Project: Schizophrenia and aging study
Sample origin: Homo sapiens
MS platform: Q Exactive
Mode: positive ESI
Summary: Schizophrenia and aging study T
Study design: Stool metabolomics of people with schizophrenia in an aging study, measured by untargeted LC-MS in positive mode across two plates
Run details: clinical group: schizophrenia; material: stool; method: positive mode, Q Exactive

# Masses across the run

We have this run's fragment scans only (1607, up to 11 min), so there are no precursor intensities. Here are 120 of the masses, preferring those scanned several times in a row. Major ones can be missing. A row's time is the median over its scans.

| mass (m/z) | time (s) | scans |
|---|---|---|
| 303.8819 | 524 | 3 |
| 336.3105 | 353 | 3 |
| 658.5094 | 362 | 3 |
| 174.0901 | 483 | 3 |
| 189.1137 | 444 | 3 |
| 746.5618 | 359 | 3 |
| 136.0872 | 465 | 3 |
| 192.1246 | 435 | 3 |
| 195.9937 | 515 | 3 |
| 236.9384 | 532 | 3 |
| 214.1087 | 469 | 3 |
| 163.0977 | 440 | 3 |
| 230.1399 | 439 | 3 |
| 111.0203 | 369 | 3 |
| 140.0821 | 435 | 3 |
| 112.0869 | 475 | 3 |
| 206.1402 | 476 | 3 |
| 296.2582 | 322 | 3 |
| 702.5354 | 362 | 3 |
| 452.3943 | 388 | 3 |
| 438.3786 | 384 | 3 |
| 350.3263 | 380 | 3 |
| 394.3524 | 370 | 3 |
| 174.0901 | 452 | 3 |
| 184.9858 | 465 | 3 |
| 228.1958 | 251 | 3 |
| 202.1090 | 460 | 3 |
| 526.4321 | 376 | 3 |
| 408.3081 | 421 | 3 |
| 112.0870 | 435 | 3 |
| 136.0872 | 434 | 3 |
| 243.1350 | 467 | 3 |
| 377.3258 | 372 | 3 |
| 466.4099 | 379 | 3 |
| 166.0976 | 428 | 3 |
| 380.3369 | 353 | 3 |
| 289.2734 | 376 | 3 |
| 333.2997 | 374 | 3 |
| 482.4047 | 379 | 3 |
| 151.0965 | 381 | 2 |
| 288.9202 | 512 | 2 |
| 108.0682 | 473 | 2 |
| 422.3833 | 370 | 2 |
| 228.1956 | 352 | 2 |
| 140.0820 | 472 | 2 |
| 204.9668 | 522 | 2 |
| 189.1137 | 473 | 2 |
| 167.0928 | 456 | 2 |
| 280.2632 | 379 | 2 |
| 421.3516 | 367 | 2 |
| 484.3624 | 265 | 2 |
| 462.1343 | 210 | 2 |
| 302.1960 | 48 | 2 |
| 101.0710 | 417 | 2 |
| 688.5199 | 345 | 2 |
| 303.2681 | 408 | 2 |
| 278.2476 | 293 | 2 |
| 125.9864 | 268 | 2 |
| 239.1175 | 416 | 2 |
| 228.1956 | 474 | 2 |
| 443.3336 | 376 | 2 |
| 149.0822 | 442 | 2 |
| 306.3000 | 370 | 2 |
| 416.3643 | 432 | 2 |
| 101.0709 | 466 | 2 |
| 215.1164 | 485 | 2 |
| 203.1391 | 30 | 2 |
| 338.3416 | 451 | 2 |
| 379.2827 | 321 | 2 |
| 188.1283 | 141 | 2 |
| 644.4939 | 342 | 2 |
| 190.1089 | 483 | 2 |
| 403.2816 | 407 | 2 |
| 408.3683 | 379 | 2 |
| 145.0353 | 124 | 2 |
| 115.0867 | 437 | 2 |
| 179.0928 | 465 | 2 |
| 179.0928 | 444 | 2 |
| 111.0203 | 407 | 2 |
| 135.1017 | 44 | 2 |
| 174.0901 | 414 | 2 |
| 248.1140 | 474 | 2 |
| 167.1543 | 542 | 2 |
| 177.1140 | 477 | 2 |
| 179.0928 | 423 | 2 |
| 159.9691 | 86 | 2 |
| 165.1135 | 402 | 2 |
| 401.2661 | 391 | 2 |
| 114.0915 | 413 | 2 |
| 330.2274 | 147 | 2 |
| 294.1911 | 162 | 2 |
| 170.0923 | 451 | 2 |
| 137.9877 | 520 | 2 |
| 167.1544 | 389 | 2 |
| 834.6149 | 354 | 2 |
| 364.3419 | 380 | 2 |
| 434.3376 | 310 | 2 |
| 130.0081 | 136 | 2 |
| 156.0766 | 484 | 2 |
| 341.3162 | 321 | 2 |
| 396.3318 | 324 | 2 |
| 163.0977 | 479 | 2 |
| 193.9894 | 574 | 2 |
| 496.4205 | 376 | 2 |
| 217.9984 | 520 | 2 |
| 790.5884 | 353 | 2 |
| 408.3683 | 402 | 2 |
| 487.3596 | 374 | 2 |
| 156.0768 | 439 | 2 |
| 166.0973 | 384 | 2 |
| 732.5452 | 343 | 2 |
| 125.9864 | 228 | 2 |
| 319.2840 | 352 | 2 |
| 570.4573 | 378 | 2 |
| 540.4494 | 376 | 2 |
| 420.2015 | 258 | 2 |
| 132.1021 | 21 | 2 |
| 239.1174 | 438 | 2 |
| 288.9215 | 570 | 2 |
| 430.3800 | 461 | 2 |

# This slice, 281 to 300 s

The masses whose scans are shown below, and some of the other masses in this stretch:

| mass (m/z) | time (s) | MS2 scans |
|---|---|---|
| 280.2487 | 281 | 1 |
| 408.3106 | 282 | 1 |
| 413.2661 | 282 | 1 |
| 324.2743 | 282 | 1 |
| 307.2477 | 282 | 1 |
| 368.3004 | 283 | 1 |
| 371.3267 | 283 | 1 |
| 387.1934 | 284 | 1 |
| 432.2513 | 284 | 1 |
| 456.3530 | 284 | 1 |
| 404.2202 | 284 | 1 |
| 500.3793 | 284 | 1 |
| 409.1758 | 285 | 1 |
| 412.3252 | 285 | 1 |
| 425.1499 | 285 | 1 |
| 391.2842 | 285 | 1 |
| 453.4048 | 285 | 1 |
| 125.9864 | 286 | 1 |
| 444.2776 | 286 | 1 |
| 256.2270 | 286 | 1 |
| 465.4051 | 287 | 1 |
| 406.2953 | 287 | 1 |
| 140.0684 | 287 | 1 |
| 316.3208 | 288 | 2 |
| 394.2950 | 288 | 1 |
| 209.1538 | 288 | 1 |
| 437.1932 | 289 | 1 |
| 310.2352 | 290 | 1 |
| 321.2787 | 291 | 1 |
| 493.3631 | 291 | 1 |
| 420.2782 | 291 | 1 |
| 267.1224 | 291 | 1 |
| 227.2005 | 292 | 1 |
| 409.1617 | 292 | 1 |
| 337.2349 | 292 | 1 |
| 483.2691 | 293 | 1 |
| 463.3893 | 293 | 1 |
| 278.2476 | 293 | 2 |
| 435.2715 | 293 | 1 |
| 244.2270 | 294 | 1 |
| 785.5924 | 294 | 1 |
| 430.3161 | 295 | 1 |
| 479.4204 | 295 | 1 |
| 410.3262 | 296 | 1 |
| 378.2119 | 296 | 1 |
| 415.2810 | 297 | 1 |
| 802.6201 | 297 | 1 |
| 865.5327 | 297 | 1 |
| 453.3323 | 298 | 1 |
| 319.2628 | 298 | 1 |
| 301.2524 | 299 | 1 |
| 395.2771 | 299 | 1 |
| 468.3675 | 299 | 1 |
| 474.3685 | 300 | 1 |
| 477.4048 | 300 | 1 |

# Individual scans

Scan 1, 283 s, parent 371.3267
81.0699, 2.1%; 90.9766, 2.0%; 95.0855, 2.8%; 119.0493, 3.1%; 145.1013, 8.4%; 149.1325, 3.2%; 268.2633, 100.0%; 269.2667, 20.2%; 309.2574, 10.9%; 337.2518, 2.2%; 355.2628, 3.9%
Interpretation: Composition C21H43N2O3+; not identified further. (p = 1.00).
Peaks: m/z 145.1013 C11H13+; m/z 268.2633 C17H34NO+

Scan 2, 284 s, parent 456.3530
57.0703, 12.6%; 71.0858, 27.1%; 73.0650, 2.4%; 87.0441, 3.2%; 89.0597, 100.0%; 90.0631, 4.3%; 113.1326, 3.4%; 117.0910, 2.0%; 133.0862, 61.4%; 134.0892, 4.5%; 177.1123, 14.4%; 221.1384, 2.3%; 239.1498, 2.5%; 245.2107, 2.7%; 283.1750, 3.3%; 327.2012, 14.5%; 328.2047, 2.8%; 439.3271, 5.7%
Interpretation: Ion C22H50NO8+, likely [M+NH4]+ of C22H46O8; structure open. (p = 1.00). Likely class: Organooxygen compounds.
Ranked candidates for C22H46O8 [M+NH4]+: CCCCCCCCOCCOCCOCCOCCOCCOCCOCCO 0.47; CCCCC(CC)COCCOCCOCCOCCOCCOCCOCCO 0.09; something else 0.44
Peaks: m/z 57.0703 C4H9+; m/z 71.0858 C5H11+; m/z 89.0597 C4H9O2+; m/z 133.0862 C6H13O3+; m/z 177.1123 C8H17O4+; m/z 327.2012 C14H31O8+; m/z 439.3271 C22H47O8+ (NH3 lost)

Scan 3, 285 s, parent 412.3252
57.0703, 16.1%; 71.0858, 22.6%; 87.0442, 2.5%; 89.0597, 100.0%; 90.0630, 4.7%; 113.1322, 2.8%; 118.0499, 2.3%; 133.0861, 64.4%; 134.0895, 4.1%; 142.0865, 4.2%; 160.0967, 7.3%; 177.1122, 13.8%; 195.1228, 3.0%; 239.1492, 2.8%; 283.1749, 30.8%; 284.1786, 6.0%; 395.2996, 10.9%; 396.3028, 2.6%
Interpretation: Ion C20H46NO7+, likely [M+NH4]+ of C20H42O7; structure open. (p = 0.96). Likely class: Organooxygen compounds.
Ranked candidates for C20H42O7 [M+NH4]+: CCCCCCCCOCCOCCOCCOCCOCCOCCO 0.47; CCCCC(CC)COCCOCCOCCOCCOCCOCCO 0.04; something else 0.49
Peaks: m/z 57.0703 C4H9+; m/z 71.0858 C5H11+; m/z 89.0597 C4H9O2+; m/z 133.0861 C6H13O3+; m/z 160.0967 C7H14NO3+; m/z 177.1122 C8H17O4+; m/z 283.1749 C12H27O7+; m/z 395.2996 C20H43O7+ (NH3 lost)

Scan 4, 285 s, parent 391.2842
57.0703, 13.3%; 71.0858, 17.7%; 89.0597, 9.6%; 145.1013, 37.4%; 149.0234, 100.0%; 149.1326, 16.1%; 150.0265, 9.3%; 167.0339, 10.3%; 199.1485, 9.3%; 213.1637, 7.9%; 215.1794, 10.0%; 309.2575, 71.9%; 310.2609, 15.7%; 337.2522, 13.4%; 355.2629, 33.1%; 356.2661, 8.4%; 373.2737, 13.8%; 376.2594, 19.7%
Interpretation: Composition C24H39O4+; not identified further. (p = 1.00). Likely class: Steroids and steroid derivatives.
Peaks: m/z 57.0703 C4H9+; m/z 71.0858 C5H11+; m/z 145.1013 C11H13+; m/z 149.0234 C8H5O3+; m/z 149.1326 C11H17+; m/z 167.0339 C8H7O4+; m/z 199.1485 C15H19+; m/z 213.1637 C16H21+; m/z 215.1794 C16H23+; m/z 309.2575 C23H33+; m/z 337.2522 C24H33O+ (3 H2O lost); m/z 355.2629 C24H35O2+ (2 H2O lost); m/z 373.2737 C24H37O3+ (H2O lost)

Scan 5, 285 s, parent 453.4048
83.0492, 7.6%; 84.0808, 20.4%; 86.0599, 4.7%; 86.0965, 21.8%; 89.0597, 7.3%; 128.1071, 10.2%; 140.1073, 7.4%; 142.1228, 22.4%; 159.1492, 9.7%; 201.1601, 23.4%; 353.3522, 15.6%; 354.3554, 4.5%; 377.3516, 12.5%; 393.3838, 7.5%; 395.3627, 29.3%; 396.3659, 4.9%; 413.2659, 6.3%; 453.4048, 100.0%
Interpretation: Composition C27H53N2O3+; not identified further. (p = 0.96).
Peaks: m/z 83.0492 C5H7O+; m/z 84.0808 C5H10N+; m/z 86.0599 C4H8NO+; m/z 86.0965 C5H12N+; m/z 128.1071 C7H14NO+; m/z 140.1073 C8H14NO+; m/z 142.1228 C8H16NO+; m/z 159.1492 C8H19N2O+; m/z 201.1601 C10H21N2O2+; m/z 353.3522 C22H45N2O+; m/z 377.3516 C24H45N2O+ (C3H8O2 lost); m/z 393.3838 C25H49N2O+ (C2H4O2 lost); m/z 395.3627 C24H47N2O2+ (C3H6O lost); m/z 453.4048 C27H53N2O3+ precursor

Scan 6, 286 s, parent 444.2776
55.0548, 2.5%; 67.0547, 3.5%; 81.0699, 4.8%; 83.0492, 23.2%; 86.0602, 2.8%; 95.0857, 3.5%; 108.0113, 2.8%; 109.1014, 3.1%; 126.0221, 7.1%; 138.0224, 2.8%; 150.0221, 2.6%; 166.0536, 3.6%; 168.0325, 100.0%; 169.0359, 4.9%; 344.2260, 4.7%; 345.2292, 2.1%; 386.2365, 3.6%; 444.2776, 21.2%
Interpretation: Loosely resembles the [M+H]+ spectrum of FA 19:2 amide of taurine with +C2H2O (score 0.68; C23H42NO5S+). Tentative formulas, best first: C23H42NO5S+ 0.89. If C23H42NO5S+: fragments: 344.2260 C18H34NO3S+, 168.0325 C4H10NO4S+, 126.0221 C2H8NO3S+, 83.0492 C5H7O+, 81.0699 C6H9+.

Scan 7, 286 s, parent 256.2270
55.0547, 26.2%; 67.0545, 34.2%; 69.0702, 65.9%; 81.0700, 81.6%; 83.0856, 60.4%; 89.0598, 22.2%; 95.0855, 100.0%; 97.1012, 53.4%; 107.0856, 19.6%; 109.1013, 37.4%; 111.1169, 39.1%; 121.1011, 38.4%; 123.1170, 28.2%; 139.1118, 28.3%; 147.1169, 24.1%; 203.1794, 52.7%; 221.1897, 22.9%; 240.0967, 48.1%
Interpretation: Composition C15H30NO2+; not identified further. (p = 1.00).
Peaks: m/z 55.0547 C4H7+; m/z 67.0545 C5H7+; m/z 69.0702 C5H9+; m/z 81.0700 C6H9+; m/z 83.0856 C6H11+; m/z 95.0855 C7H11+; m/z 97.1012 C7H13+; m/z 107.0856 C8H11+; m/z 109.1013 C8H13+; m/z 111.1169 C8H15+; m/z 121.1011 C9H13+; m/z 123.1170 C9H15+; m/z 139.1118 C9H15O+; m/z 203.1794 C15H23+ (2 H2O + NH3 lost); m/z 221.1897 C15H25O+ (H2O + NH3 lost)

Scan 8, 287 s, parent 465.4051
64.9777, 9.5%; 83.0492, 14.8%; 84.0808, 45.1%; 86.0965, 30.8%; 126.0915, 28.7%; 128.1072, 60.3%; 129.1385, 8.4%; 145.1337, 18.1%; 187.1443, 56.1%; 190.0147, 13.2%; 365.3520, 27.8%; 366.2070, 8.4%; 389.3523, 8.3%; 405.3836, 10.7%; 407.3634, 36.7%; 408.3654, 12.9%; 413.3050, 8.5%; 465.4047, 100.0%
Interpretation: Ion formula probably C28H53N2O3+. (p = 0.57).
Peaks: m/z 83.0492 C5H7O+; m/z 84.0808 C5H10N+; m/z 86.0965 C5H12N+; m/z 126.0915 C7H12NO+; m/z 128.1072 C7H14NO+; m/z 129.1385 C7H17N2+; m/z 145.1337 C7H17N2O+; m/z 187.1443 C9H19N2O2+; m/z 365.3520 C23H45N2O+; m/z 389.3523 C25H45N2O+ (C3H8O2 lost); m/z 405.3836 C26H49N2O+ (C2H4O2 lost); m/z 407.3634 C25H47N2O2+ (C3H6O lost); m/z 465.4047 C28H53N2O3+ precursor

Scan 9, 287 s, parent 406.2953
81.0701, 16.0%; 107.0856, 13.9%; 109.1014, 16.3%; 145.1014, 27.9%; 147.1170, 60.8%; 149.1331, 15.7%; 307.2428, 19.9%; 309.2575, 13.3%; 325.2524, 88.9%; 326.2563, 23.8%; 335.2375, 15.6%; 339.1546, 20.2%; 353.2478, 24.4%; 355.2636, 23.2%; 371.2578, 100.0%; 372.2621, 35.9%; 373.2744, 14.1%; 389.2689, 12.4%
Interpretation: Ion C24H40NO4+, likely [M+NH4]+ of C24H36O4; structure open. (p = 0.94). Likely class: Steroids and steroid derivatives.
Ranked candidates for C24H36O4 [M+NH4]+: 3,12-Diketocholanic acid, CC(CCC(=O)O)C1CCC2C3CCC4CC(=O)CCC4(C)C3CC(=O)C12C 0.45; 3,7-Diketocholanic acid, CC(CCC(=O)O)C1CCC2C3C(=O)CC4CC(=O)CCC4(C)C3CCC12C 0.07; something else 0.48
Peaks: m/z 81.0701 C6H9+; m/z 107.0856 C8H11+; m/z 109.1014 C8H13+; m/z 145.1014 C11H13+; m/z 147.1170 C11H15+; m/z 149.1331 C11H17+; m/z 307.2428 C23H31+; m/z 309.2575 C23H33+; m/z 325.2524 C23H33O+; m/z 335.2375 C24H31O+; m/z 353.2478 C24H33O2+ (2 H2O + NH3 lost); m/z 371.2578 C24H35O3+ (H2O + NH3 lost); m/z 389.2689 C24H37O4+ (NH3 lost)

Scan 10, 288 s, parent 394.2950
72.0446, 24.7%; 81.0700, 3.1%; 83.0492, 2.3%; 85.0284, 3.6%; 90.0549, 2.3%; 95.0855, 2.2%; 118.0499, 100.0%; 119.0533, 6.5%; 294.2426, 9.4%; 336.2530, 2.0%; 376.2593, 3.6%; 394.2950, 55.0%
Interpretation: Ion formula probably C23H40NO4+. Another ion of the same compound would help confirm this. (p = 0.66).
Peaks: m/z 72.0446 C3H6NO+; m/z 118.0499 C4H8NO3+; m/z 294.2426 C18H32NO2+; m/z 394.2950 C23H40NO4+ precursor

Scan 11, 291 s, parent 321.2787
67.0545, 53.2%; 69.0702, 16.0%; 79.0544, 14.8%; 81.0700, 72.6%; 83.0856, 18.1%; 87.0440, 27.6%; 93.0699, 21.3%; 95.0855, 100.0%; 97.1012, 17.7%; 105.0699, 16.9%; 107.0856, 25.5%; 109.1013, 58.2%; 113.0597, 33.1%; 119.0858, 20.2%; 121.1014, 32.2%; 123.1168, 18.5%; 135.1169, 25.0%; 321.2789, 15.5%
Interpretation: Composition C21H37O2+; not identified further. (p = 1.00).
Peaks: m/z 67.0545 C5H7+; m/z 69.0702 C5H9+; m/z 79.0544 C6H7+; m/z 81.0700 C6H9+; m/z 83.0856 C6H11+; m/z 87.0440 C4H7O2+; m/z 93.0699 C7H9+; m/z 95.0855 C7H11+; m/z 97.1012 C7H13+; m/z 105.0699 C8H9+; m/z 107.0856 C8H11+; m/z 109.1013 C8H13+; m/z 113.0597 C6H9O2+; m/z 119.0858 C9H11+; m/z 121.1014 C9H13+; m/z 123.1168 C9H15+; m/z 135.1169 C10H15+; m/z 321.2789 C21H37O2+ precursor

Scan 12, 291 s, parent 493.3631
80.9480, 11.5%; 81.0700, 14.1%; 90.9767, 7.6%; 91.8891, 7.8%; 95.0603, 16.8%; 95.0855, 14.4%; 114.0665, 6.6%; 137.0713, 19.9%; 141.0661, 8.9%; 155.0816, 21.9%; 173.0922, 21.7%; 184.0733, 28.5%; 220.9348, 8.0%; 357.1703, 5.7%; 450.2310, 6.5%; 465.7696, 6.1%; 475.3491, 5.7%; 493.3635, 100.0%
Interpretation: Fragments with one fitting formula: 173.0922 C7H13N2O3+, 155.0816 C7H11N2O2+, 141.0661 C6H9N2O2+, 137.0713 C7H9N2O+, 114.0665 C4H8N3O+, 95.0855 C7H11+, 95.0603 C5H7N2+, 81.0700 C6H9+.

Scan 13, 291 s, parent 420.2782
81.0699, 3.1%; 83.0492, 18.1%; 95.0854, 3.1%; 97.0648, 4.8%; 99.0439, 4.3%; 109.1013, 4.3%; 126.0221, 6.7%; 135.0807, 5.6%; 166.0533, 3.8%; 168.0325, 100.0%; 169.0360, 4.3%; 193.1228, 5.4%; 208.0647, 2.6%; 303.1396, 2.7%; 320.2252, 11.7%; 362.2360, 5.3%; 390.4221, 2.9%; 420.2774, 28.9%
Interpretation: Composition C21H42NO5S+; not identified further. (p = 0.92).
Peaks: m/z 83.0492 C5H7O+; m/z 97.0648 C6H9O+; m/z 99.0439 C5H7O2+; m/z 109.1013 C8H13+; m/z 126.0221 C2H8NO3S+; m/z 135.0807 C9H11O+; m/z 168.0325 C4H10NO4S+; m/z 193.1228 C12H17O2+; m/z 320.2252 C16H34NO3S+; m/z 362.2360 C18H36NO4S+ (C3H6O lost); m/z 420.2774 C21H42NO5S+ precursor

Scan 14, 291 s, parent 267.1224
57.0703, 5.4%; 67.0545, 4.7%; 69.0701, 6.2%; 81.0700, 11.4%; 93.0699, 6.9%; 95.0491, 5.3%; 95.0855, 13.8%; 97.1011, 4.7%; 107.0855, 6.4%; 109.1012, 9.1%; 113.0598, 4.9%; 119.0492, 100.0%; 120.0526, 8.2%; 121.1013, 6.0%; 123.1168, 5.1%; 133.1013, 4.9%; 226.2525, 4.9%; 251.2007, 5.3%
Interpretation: Ion C14H19O5+, likely [M+H]+ of C14H18O5; structure open. (p = 0.91). Likely class: Benzene and substituted derivatives.
Peaks: m/z 57.0703 C4H9+; m/z 67.0545 C5H7+; m/z 69.0701 C5H9+; m/z 81.0700 C6H9+; m/z 93.0699 C7H9+; m/z 95.0491 C6H7O+; m/z 95.0855 C7H11+; m/z 97.1011 C7H13+; m/z 107.0855 C8H11+; m/z 109.1012 C8H13+; m/z 113.0598 C6H9O2+; m/z 119.0492 C8H7O+; m/z 121.1013 C9H13+; m/z 123.1168 C9H15+; m/z 133.1013 C10H13+

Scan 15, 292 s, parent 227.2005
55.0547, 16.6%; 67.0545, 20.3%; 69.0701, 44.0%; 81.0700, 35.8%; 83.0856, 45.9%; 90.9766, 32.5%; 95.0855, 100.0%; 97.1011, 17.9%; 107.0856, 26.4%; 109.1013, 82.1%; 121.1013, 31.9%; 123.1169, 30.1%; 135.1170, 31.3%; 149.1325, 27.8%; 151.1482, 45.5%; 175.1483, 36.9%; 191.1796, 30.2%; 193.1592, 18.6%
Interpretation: Ion C14H27O2+, likely [M+H]+ of C14H26O2; structure open. (p = 0.96).
Peaks: m/z 55.0547 C4H7+; m/z 67.0545 C5H7+; m/z 69.0701 C5H9+; m/z 81.0700 C6H9+; m/z 83.0856 C6H11+; m/z 95.0855 C7H11+; m/z 97.1011 C7H13+; m/z 107.0856 C8H11+; m/z 109.1013 C8H13+; m/z 121.1013 C9H13+; m/z 123.1169 C9H15+; m/z 149.1325 C11H17+; m/z 151.1482 C11H19+ (C3H8O2 lost); m/z 175.1483 C13H19+; m/z 191.1796 C14H23+ (2 H2O lost); m/z 193.1592 C13H21O+

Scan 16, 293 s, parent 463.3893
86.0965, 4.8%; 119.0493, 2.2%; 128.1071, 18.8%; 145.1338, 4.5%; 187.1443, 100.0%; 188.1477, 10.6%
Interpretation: Ion C28H51N2O3+; neutral C28H50N2O3, RDBE 5; structure open.
Peaks: m/z 86.0965 C5H12N+; m/z 128.1071 C7H14NO+; m/z 145.1338 C7H17N2O+; m/z 187.1443 C9H19N2O2+

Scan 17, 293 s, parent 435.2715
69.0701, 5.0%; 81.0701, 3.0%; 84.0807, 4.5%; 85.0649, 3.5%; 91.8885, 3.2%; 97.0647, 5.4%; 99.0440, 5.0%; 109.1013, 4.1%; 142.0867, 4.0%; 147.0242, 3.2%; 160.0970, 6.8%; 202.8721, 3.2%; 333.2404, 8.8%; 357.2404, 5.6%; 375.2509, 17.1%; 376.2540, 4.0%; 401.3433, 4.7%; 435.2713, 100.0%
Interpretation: Mass differences fit C2H4O2 to 375.2509. Fragments with one fitting formula: 160.0970 C7H14NO3+, 142.0867 C7H12NO2+, 109.1013 C8H13+, 99.0440 C5H7O2+, 97.0647 C6H9O+, 85.0649 C5H9O+, 84.0807 C5H10N+, 81.0701 C6H9+, 69.0701 C5H9+.

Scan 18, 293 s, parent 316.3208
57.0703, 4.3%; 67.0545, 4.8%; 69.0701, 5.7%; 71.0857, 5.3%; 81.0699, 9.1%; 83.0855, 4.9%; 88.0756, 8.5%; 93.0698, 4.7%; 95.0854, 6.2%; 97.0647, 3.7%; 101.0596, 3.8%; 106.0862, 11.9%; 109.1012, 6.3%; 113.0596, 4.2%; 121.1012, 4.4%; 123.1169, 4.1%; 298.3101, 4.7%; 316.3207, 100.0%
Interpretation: Ion formula probably C19H42NO2+. (p = 0.84).
Peaks: m/z 57.0703 C4H9+; m/z 67.0545 C5H7+; m/z 69.0701 C5H9+; m/z 71.0857 C5H11+; m/z 81.0699 C6H9+; m/z 83.0855 C6H11+; m/z 88.0756 C4H10NO+; m/z 93.0698 C7H9+; m/z 95.0854 C7H11+; m/z 97.0647 C6H9O+; m/z 101.0596 C5H9O2+; m/z 106.0862 C4H12NO2+; m/z 109.1012 C8H13+; m/z 121.1012 C9H13+; m/z 123.1169 C9H15+; m/z 298.3101 C19H40NO+ (H2O lost); m/z 316.3207 C19H42NO2+ precursor

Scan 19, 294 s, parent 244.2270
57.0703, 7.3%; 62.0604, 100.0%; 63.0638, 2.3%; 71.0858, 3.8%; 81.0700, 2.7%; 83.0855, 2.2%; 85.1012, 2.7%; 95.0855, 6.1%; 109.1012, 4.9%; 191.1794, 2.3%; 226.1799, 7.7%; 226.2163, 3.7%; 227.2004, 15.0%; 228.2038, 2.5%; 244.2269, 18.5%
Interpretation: N-lauroylethanolamine, C14H29NO2, [M+H]+, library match (level 2). SMILES CCCCCCCCCCCC(=O)NCCO The spectrum does not place double bonds or branches. Class: Organic nitrogen compounds / Organonitrogen compounds.
Peaks: m/z 57.0703 C4H9+; m/z 62.0604 C2H8NO+; m/z 71.0858 C5H11+; m/z 81.0700 C6H9+; m/z 95.0855 C7H11+; m/z 109.1012 C8H13+; m/z 226.2163 C14H28NO+ (H2O lost); m/z 227.2004 C14H27O2+ (NH3 lost); m/z 244.2269 C14H30NO2+ precursor

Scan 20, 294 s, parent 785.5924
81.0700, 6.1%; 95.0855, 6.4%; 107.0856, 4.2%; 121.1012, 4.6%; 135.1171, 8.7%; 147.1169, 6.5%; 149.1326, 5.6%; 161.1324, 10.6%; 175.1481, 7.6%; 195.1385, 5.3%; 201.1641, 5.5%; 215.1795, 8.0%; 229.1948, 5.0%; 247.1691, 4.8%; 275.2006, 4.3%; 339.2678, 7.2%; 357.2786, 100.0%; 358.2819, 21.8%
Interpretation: Composition C48H81O8+; not identified further. (p = 1.00). Likely class: Steroids and steroid derivatives.
Peaks: m/z 81.0700 C6H9+; m/z 95.0855 C7H11+; m/z 107.0856 C8H11+; m/z 121.1012 C9H13+; m/z 135.1171 C10H15+; m/z 147.1169 C11H15+; m/z 149.1326 C11H17+; m/z 161.1324 C12H17+; m/z 175.1481 C13H19+; m/z 195.1385 C12H19O2+; m/z 201.1641 C15H21+; m/z 215.1795 C16H23+; m/z 229.1948 C17H25+; m/z 247.1691 C16H23O2+; m/z 275.2006 C18H27O2+; m/z 339.2678 C24H35O+; m/z 357.2786 C24H37O2+

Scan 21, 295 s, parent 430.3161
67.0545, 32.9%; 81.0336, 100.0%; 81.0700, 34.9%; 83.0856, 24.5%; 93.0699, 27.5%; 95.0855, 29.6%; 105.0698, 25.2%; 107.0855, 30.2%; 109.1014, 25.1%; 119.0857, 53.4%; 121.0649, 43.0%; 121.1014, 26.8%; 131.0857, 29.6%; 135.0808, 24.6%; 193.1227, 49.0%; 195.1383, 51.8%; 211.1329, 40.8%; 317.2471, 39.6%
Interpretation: Ion formula probably C23H44NO6+. (p = 0.63).
Peaks: m/z 67.0545 C5H7+; m/z 81.0336 C5H5O+; m/z 81.0700 C6H9+; m/z 83.0856 C6H11+; m/z 93.0699 C7H9+; m/z 95.0855 C7H11+; m/z 105.0698 C8H9+; m/z 107.0855 C8H11+; m/z 109.1014 C8H13+; m/z 119.0857 C9H11+; m/z 121.0649 C8H9O+; m/z 121.1014 C9H13+; m/z 131.0857 C10H11+; m/z 135.0808 C9H11O+; m/z 193.1227 C12H17O2+; m/z 195.1383 C12H19O2+; m/z 211.1329 C12H19O3+; m/z 317.2471 C21H33O2+

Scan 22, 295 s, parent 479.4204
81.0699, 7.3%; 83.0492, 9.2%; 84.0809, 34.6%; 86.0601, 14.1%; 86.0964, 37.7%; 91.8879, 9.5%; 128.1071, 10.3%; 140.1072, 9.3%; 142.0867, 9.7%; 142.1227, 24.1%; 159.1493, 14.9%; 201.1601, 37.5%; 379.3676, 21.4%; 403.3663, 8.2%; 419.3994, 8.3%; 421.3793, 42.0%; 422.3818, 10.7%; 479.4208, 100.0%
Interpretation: Ion formula probably C29H55N2O3+. (p = 0.76).
Peaks: m/z 81.0699 C6H9+; m/z 83.0492 C5H7O+; m/z 84.0809 C5H10N+; m/z 86.0601 C4H8NO+; m/z 86.0964 C5H12N+; m/z 128.1071 C7H14NO+; m/z 140.1072 C8H14NO+; m/z 142.0867 C7H12NO2+; m/z 142.1227 C8H16NO+; m/z 159.1493 C8H19N2O+; m/z 201.1601 C10H21N2O2+; m/z 379.3676 C24H47N2O+; m/z 419.3994 C27H51N2O+ (C2H4O2 lost); m/z 421.3793 C26H49N2O2+ (C3H6O lost); m/z 479.4208 C29H55N2O3+ precursor

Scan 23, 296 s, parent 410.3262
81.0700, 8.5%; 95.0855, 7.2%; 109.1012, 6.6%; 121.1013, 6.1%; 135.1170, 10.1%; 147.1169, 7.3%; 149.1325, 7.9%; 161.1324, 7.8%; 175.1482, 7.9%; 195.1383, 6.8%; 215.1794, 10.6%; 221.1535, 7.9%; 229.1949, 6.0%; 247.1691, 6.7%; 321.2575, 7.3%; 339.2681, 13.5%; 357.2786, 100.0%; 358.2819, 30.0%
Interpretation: Deoxycholic acid, C24H40O4, [M+NH4]+, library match (level 2). SMILES CC(CCC(=O)O)C1CCC2C3CCC4CC(O)CCC4(C)C3CC(O)C12C Could also be ChenoDeoxyCholic acid (CC(CCC(=O)O)C1CCC2C3C(O)CC4CC(O)CCC4(C)C3CCC12C). Compound class: Lipids and lipid-like molecules / Steroids and steroid derivatives.
Peaks: m/z 81.0700 C6H9+; m/z 95.0855 C7H11+; m/z 109.1012 C8H13+; m/z 121.1013 C9H13+; m/z 135.1170 C10H15+; m/z 147.1169 C11H15+; m/z 149.1325 C11H17+; m/z 161.1324 C12H17+; m/z 175.1482 C13H19+; m/z 195.1383 C12H19O2+; m/z 215.1794 C16H23+; m/z 221.1535 C14H21O2+; m/z 321.2575 C24H33+; m/z 339.2681 C24H35O+; m/z 357.2786 C24H37O2+ (2 H2O + NH3 lost)

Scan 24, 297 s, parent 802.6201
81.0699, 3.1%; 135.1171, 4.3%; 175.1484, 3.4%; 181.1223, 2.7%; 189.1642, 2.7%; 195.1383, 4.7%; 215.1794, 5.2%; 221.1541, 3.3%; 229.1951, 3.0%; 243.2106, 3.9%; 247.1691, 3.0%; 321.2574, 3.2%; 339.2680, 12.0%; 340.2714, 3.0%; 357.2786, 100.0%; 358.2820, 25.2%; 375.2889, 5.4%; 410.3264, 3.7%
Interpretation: Appears at about the same time as scan 23, and together they fit one molecule, C24H40O4, as [M+NH4]+ there and [2M+NH4]+ here. The ion is then C48H84NO8+.
Peaks: m/z 135.1171 C10H15+; m/z 195.1383 C12H19O2+; m/z 215.1794 C16H23+; m/z 339.2680 C24H35O+; m/z 357.2786 C24H37O2+; m/z 375.2889 C24H39O3+

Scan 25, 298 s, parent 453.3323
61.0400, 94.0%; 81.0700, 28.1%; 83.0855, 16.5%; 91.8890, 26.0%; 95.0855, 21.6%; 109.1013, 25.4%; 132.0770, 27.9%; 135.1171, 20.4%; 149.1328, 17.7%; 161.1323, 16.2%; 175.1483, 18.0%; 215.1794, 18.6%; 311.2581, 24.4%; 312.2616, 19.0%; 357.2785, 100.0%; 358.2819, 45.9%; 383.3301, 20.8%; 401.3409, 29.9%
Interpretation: Tentative formulas, best first: C25H45N2O5+ 0.41. Fragments with one fitting formula: 161.1323 C12H17+, 149.1328 C11H17+, 135.1171 C10H15+, 109.1013 C8H13+, 95.0855 C7H11+, 83.0855 C6H11+, 81.0700 C6H9+.

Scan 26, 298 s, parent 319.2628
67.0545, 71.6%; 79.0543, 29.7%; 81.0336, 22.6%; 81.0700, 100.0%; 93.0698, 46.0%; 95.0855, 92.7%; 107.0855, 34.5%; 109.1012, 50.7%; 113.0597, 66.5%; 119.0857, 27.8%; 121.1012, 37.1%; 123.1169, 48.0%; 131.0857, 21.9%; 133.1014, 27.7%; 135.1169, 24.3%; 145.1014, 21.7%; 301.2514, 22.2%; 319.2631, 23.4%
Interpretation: Composition C21H35O2+; not identified further. (p = 1.00).
Peaks: m/z 67.0545 C5H7+; m/z 79.0543 C6H7+; m/z 81.0336 C5H5O+; m/z 81.0700 C6H9+; m/z 93.0698 C7H9+; m/z 95.0855 C7H11+; m/z 107.0855 C8H11+; m/z 109.1012 C8H13+; m/z 113.0597 C6H9O2+; m/z 119.0857 C9H11+; m/z 121.1012 C9H13+; m/z 123.1169 C9H15+; m/z 131.0857 C10H11+; m/z 133.1014 C10H13+; m/z 135.1169 C10H15+; m/z 145.1014 C11H13+; m/z 319.2631 C21H35O2+ precursor

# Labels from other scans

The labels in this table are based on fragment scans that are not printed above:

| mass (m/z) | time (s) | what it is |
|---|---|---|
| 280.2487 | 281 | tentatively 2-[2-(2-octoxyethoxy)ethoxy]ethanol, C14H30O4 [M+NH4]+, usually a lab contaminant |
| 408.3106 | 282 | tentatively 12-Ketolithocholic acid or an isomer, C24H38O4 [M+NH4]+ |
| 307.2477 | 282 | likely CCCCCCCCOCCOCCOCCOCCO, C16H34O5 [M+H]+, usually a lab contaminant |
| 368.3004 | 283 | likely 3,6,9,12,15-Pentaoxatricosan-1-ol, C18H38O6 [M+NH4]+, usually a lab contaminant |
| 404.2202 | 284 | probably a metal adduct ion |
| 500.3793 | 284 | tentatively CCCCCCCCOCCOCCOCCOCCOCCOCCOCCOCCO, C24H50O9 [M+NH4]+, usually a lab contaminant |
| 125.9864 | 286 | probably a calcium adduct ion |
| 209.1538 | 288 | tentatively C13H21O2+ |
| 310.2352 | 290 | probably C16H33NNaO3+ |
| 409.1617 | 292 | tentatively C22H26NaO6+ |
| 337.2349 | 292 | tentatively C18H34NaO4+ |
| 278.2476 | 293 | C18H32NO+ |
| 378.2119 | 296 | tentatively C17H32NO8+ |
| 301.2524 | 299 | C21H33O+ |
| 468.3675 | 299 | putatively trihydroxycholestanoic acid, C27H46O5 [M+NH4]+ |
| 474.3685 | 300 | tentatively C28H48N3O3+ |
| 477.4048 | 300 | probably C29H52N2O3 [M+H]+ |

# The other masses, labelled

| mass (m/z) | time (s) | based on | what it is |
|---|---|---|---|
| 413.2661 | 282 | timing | probably [M+Na]+ of the molecule that gives 408.3106 (tentatively 12-Ketolithocholic acid or an isomer) |
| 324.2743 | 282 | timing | probably [M+NH4]+ of the molecule that gives 307.2477 (likely CCCCCCCCOCCOCCOCCOCCO), usually a lab contaminant |
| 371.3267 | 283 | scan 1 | C21H43N2O3+ |
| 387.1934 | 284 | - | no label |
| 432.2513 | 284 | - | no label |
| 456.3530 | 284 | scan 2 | probably C22H46O8 [M+NH4]+, in a PEG-type series, so probably a contaminant |
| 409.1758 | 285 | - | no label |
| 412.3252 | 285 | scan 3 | probably C20H42O7 [M+NH4]+, in a PEG-type series, so probably a contaminant |
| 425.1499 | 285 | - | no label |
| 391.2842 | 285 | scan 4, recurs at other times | C24H39O4+ (perhaps background, or a peak's tail) |
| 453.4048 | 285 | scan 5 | C27H53N2O3+ |
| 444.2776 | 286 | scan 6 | no label |
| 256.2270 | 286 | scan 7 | C15H30NO2+ |
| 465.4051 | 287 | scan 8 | tentatively C28H53N2O3+ |
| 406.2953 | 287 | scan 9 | probably C24H36O4 [M+NH4]+ |
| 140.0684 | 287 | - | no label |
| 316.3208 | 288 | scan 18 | tentatively C19H42NO2+ |
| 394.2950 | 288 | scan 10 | tentatively C23H40NO4+ |
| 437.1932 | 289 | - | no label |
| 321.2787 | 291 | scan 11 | C21H37O2+ |
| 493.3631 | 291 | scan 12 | no label |
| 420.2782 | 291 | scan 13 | C21H42NO5S+ |
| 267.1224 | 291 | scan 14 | probably C14H18O5 [M+H]+ |
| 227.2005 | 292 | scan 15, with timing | probably [M+H-NH3]+ of the molecule that gives 244.2270 (putatively N-lauroylethanolamine or an isomer) |
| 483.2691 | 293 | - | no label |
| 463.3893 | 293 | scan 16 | C28H51N2O3+ |
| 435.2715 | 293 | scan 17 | no label |
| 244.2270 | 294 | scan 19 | putatively N-lauroylethanolamine or an isomer, C14H29NO2 [M+H]+ |
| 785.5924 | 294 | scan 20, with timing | probably [2M+H]+ of the molecule that gives 410.3262 (putatively Deoxycholic acid or an isomer) |
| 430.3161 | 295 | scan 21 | tentatively C23H44NO6+ |
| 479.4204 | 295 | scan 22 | tentatively C29H55N2O3+ |
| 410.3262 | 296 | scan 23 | putatively Deoxycholic acid or an isomer, C24H40O4 [M+NH4]+ |
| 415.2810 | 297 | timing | probably [M+Na]+ of the molecule that gives 410.3262 (putatively Deoxycholic acid or an isomer) |
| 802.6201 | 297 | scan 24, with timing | probably [2M+NH4]+ of the molecule that gives 410.3262 (putatively Deoxycholic acid or an isomer) |
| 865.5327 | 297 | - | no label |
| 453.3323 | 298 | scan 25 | no label |
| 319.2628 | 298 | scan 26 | C21H35O2+ |
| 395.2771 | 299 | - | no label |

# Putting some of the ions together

- At 282 s, 2 masses probably come from one molecule, tentatively 12-Ketolithocholic acid or an isomer (C24H38O4): 408.3106 [M+NH4]+ and 413.2661 [M+Na]+.
- At 282 s, 2 masses probably come from one molecule, likely CCCCCCCCOCCOCCOCCOCCO (C16H34O5), usually a lab contaminant: 307.2477 [M+H]+ and 324.2743 [M+NH4]+.
- At 294 s, 2 masses probably come from one molecule, putatively N-lauroylethanolamine or an isomer (C14H29NO2): 244.2270 [M+H]+ and 227.2005 [M+H-NH3]+.
- At 296 s, 4 masses probably come from one molecule, putatively Deoxycholic acid or an isomer (C24H40O4): 410.3262 [M+NH4]+, 415.2810 [M+Na]+, 785.5924 [2M+H]+ and 802.6201 [2M+NH4]+.